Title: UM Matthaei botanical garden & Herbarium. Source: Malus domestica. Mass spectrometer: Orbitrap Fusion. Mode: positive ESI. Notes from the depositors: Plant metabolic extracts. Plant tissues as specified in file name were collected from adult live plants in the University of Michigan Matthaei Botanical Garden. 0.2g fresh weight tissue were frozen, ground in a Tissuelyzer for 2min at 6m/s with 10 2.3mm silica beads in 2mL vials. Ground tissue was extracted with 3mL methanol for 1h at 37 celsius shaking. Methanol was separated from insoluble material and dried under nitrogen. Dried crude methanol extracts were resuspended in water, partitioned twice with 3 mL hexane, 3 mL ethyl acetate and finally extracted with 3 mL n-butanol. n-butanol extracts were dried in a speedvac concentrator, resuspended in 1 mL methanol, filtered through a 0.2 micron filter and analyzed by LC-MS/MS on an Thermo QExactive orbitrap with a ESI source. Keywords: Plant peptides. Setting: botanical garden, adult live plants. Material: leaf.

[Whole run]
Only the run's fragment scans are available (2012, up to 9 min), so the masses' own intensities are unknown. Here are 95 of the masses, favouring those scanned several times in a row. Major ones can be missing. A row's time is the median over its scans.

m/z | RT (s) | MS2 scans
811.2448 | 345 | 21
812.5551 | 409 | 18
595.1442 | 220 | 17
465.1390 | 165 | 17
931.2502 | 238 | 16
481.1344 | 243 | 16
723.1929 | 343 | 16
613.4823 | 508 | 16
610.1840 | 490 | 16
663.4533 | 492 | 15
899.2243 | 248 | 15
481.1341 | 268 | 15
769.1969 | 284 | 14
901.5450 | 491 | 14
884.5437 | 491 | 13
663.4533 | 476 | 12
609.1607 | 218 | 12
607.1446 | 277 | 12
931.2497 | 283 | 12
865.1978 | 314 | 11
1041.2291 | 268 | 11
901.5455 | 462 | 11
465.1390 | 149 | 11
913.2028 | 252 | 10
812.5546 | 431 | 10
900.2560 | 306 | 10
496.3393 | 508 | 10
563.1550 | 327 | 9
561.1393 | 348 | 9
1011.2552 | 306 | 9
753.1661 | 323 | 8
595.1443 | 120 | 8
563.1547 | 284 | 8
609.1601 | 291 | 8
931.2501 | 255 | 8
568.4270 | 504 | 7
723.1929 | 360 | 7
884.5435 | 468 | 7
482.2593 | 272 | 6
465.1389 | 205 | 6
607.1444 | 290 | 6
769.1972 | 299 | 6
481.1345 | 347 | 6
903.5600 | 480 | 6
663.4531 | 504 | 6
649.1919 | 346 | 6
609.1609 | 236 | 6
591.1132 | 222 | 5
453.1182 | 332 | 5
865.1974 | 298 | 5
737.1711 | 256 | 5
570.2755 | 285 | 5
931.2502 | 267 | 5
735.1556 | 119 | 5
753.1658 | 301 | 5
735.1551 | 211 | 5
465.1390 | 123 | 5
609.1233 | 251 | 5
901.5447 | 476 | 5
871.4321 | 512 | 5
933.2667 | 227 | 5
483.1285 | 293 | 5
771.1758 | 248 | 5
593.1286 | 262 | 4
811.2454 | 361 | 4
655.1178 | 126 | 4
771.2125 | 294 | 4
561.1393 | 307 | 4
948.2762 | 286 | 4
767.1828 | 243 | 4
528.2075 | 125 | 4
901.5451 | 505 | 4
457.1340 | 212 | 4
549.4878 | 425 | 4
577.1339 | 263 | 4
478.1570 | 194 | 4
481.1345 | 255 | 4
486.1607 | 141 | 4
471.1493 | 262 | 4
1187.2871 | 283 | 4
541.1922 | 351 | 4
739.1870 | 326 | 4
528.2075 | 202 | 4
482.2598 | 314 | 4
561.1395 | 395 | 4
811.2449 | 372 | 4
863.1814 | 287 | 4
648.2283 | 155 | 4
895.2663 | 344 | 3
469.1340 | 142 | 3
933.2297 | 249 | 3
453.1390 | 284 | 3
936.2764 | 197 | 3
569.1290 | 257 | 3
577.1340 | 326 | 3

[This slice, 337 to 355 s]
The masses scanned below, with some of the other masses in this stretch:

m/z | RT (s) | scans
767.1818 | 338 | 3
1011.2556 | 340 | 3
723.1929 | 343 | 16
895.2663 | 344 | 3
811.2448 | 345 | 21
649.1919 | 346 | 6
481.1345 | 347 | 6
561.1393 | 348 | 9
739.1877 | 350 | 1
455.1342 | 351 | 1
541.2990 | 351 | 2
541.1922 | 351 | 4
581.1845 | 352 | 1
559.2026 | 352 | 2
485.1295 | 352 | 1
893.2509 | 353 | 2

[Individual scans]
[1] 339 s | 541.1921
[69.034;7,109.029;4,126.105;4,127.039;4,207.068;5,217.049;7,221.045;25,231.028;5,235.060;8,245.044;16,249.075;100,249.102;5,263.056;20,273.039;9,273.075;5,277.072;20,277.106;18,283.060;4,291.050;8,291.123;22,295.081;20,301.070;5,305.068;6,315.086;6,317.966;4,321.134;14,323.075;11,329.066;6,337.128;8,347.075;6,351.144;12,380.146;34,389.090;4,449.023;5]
Ion formula probably C25H33O13+.
Assigned peaks:
380.146 C19H24O8+•
351.144 C18H23O7+ (loss of C7H10O6)
347.075 C17H15O8+ (loss of C8H18O5)
337.128 C17H21O7+
323.075 C15H15O8+
321.134 C17H21O6+
315.086 C17H15O6+
301.070 C16H13O6+
295.081 C14H15O7+
291.123 C16H19O5+
291.050 C14H11O7+
283.060 C16H11O5+
277.106 C15H17O5+
277.072 C14H13O6+
273.075 C15H13O5+
273.039 C14H9O6+
263.056 C13H11O6+
249.075 C13H13O5+
245.044 C13H9O5+
235.060 C12H11O5+
231.028 C12H7O5+
221.045 C11H9O5+
217.049 C12H9O4+
127.039 C6H7O3+
69.034 C4H5O+

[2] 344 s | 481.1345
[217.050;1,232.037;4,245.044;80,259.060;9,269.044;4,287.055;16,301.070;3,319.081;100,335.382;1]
Ion C22H25O12+, likely [M+H]+ of C22H24O12; structure open.
Assigned peaks:
319.081 C16H15O7+ (loss of C6H10O5)
287.055 C15H11O6+ (loss of C7H14O6)
259.060 C14H11O5+
245.044 C13H9O5+

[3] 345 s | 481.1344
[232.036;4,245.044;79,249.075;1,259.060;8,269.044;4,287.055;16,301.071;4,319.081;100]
Ion C22H25O12+, likely [M+H]+ of C22H24O12; structure open.
Assigned peaks:
319.081 C16H15O7+ (loss of C6H10O5)
287.055 C15H11O6+ (loss of C7H14O6)
269.044 C15H9O5+
259.060 C14H11O5+
245.044 C13H9O5+

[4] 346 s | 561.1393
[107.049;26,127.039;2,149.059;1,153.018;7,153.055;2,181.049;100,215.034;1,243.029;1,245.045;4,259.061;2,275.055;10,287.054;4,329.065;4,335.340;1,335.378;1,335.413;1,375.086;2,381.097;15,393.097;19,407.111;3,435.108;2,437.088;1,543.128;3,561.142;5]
Ion formula probably C30H25O11+.
Assigned peaks:
561.142 precursor
393.097 C22H17O7+ (loss of C8H8O4)
381.097 C21H17O7+ (loss of C9H8O4)
287.054 C15H11O6+
275.055 C14H11O6+
181.049 C9H9O4+
153.018 C7H5O4+
107.049 C7H7O+

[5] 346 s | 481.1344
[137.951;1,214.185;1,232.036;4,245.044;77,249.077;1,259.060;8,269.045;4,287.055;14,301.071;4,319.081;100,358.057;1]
Ion C22H25O12+, likely [M+H]+ of C22H24O12; structure open.
Assigned peaks:
319.081 C16H15O7+ (loss of C6H10O5)
301.071 C16H13O6+ (loss of C6H12O6)
287.055 C15H11O6+ (loss of C7H14O6)
259.060 C14H11O5+
245.044 C13H9O5+

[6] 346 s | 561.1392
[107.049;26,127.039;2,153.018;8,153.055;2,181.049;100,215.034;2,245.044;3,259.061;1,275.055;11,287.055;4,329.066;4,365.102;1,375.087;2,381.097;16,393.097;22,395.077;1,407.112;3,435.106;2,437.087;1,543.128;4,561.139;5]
Ion formula probably C30H25O11+.
Assigned peaks:
561.139 precursor
393.097 C22H17O7+ (loss of C8H8O4)
381.097 C21H17O7+ (loss of C9H8O4)
275.055 C14H11O6+
181.049 C9H9O4+
153.018 C7H5O4+
107.049 C7H7O+

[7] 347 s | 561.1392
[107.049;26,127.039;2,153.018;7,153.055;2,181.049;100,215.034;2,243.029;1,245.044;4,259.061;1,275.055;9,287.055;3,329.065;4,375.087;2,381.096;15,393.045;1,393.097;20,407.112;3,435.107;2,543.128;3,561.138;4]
Ion formula probably C30H25O11+.
Assigned peaks:
561.138 precursor
393.097 C22H17O7+ (loss of C8H8O4)
381.096 C21H17O7+ (loss of C9H8O4)
275.055 C14H11O6+
181.049 C9H9O4+
153.018 C7H5O4+
107.049 C7H7O+

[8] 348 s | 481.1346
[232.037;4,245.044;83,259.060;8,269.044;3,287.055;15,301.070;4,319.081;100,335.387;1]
Ion C22H25O12+, likely [M+H]+ of C22H24O12; structure open.
Assigned peaks:
319.081 C16H15O7+ (loss of C6H10O5)
301.070 C16H13O6+ (loss of C6H12O6)
287.055 C15H11O6+ (loss of C7H14O6)
259.060 C14H11O5+
245.044 C13H9O5+

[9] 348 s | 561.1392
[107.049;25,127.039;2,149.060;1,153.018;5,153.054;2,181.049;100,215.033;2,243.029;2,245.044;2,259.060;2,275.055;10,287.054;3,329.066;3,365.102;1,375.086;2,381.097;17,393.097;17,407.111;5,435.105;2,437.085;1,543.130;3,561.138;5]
Ion formula probably C30H25O11+.
Assigned peaks:
561.138 precursor
407.111 C23H19O7+ (loss of C7H6O4)
393.097 C22H17O7+ (loss of C8H8O4)
381.097 C21H17O7+ (loss of C9H8O4)
275.055 C14H11O6+
181.049 C9H9O4+
153.018 C7H5O4+
107.049 C7H7O+

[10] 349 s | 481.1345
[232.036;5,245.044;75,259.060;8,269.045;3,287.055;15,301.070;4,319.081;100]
Ion C22H25O12+, likely [M+H]+ of C22H24O12; structure open.
Assigned peaks:
319.081 C16H15O7+ (loss of C6H10O5)
287.055 C15H11O6+ (loss of C7H14O6)
259.060 C14H11O5+
245.044 C13H9O5+

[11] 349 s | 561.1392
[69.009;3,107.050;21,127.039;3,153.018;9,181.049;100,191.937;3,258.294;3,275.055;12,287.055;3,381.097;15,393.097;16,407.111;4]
Ion formula probably C30H25O11+.
Assigned peaks:
407.111 C23H19O7+ (loss of C7H6O4)
393.097 C22H17O7+ (loss of C8H8O4)
381.097 C21H17O7+ (loss of C9H8O4)
275.055 C14H11O6+
181.049 C9H9O4+
153.018 C7H5O4+
107.050 C7H7O+

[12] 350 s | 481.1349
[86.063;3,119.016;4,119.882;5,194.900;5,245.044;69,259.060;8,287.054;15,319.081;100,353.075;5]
Ion C22H25O12+, likely [M+H]+ of C22H24O12; structure open.
Assigned peaks:
319.081 C16H15O7+ (loss of C6H10O5)
287.054 C15H11O6+ (loss of C7H14O6)
259.060 C14H11O5+
245.044 C13H9O5+

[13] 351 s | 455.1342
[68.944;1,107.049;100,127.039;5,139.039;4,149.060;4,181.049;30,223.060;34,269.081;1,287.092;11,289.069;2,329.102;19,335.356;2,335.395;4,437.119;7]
Ion formula probably C24H23O9+. This scan alone may not settle the call.
Assigned peaks:
329.102 C18H17O6+ (loss of C6H6O3)
287.092 C16H15O5+ (loss of C8H8O4)
223.060 C11H11O5+
181.049 C9H9O4+
127.039 C6H7O3+
107.049 C7H7O+

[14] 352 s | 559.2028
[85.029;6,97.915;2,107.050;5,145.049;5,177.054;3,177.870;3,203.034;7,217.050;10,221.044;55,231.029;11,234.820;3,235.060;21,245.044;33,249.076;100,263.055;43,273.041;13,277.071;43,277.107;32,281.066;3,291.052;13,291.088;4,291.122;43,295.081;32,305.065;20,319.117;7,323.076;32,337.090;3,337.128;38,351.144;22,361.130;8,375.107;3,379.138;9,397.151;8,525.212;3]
Ion formula probably C25H35O14+.
Assigned peaks:
397.151 C19H25O9+ (loss of C6H10O5)
379.138 C19H23O8+ (loss of C6H12O6)
361.130 C19H21O7+ (loss of C6H14O7)
351.144 C18H23O7+
337.128 C17H21O7+
323.076 C15H15O8+
319.117 C17H19O6+
305.065 C15H13O7+
295.081 C14H15O7+
291.122 C16H19O5+
291.088 C15H15O6+
277.107 C15H17O5+
277.071 C14H13O6+
273.041 C14H9O6+
263.055 C13H11O6+
249.076 C13H13O5+
245.044 C13H9O5+
235.060 C12H11O5+
231.029 C12H7O5+
221.044 C11H9O5+
217.050 C12H9O4+
203.034 C11H7O4+
145.049 C6H9O4+
107.050 C7H7O+
85.029 C4H5O2+

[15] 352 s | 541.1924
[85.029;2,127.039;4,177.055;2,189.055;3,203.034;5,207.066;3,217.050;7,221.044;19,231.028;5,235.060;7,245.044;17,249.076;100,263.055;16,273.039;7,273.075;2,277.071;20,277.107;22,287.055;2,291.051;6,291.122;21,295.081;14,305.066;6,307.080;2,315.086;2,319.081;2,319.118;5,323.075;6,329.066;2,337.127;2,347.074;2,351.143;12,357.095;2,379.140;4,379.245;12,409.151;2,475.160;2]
Ion formula probably C25H33O13+.
Assigned peaks:
351.143 C18H23O7+ (loss of C7H10O6)
323.075 C15H15O8+
319.118 C17H19O6+
305.066 C15H13O7+
295.081 C14H15O7+
291.122 C16H19O5+
291.051 C14H11O7+
277.107 C15H17O5+
277.071 C14H13O6+
273.039 C14H9O6+
263.055 C13H11O6+
249.076 C13H13O5+
245.044 C13H9O5+
235.060 C12H11O5+
231.028 C12H7O5+
221.044 C11H9O5+
217.050 C12H9O4+
203.034 C11H7O4+

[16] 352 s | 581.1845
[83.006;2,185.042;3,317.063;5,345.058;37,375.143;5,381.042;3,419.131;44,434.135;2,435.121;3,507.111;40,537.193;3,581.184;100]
Ion C25H34NaO14+, likely [M+Na]+ of C25H34O14; structure open.
Assigned peaks:
581.184 precursor
537.193 C24H34NaO12+ (loss of CO2)
507.111 C21H24NaO13+ (loss of C4H10O)
419.131 C19H24NaO9+ (loss of C6H10O5)
381.042 C14H14NaO11+
345.058 C15H14NaO8+
317.063 C14H14NaO7+
185.042 C6H10NaO5+

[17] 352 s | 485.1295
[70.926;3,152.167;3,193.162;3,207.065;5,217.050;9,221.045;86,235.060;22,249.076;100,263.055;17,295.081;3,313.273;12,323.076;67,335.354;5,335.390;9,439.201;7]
Ion formula C21H25O13+; adduct and structure open.
Assigned peaks:
323.076 C15H15O8+ (loss of C6H10O5)
263.055 C13H11O6+
249.076 C13H13O5+
235.060 C12H11O5+
221.045 C11H9O5+
217.050 C12H9O4+
207.065 C11H11O4+

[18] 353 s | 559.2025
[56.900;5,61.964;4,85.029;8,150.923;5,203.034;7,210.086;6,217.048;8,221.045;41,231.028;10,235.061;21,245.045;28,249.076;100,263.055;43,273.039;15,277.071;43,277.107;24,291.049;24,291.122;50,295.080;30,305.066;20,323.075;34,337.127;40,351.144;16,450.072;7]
Elutes with scan 16, and together they fit one molecule, C25H34O14, as [M+Na]+ there and [M+H]+ here. So this ion is probably C25H35O14+.
Assigned peaks:
351.144 C18H23O7+
337.127 C17H21O7+
305.066 C15H13O7+
295.080 C14H15O7+
291.122 C16H19O5+
291.049 C14H11O7+
277.107 C15H17O5+
277.071 C14H13O6+
273.039 C14H9O6+
263.055 C13H11O6+
249.076 C13H13O5+
245.045 C13H9O5+
235.061 C12H11O5+
231.028 C12H7O5+
221.045 C11H9O5+
203.034 C11H7O4+
85.029 C4H5O2+

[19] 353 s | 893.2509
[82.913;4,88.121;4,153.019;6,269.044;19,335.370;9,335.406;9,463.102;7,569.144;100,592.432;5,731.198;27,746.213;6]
Ion formula probably C44H45O20+.
Assigned peaks:
731.198 C38H35O15+ (loss of C6H10O5)
569.144 C32H25O10+
463.102 C25H19O9+
269.044 C15H9O5+
153.019 C7H5O4+

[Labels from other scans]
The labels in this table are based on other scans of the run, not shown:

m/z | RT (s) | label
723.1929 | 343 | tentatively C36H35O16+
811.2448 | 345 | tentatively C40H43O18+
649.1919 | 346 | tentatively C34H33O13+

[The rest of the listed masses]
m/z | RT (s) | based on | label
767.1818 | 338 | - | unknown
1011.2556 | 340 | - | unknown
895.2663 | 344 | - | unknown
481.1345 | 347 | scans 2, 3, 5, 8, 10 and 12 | probably C22H24O12 [M+H]+
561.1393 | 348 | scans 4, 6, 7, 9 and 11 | tentatively C30H25O11+
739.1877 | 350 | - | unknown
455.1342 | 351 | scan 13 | tentatively C24H23O9+
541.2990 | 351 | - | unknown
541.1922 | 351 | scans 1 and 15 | tentatively C25H33O13+
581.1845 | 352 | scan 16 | probably C25H34O14 [M+Na]+
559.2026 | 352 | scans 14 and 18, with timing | probably [M+H]+ of the molecule that gives 581.1845 (C25H34O14)
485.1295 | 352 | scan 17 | C21H25O13+
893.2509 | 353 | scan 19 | tentatively C44H45O20+

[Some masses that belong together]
- At 352 s, 2 masses probably come from one molecule, C25H34O14: 581.1845 [M+Na]+ and 559.2026 [M+H]+.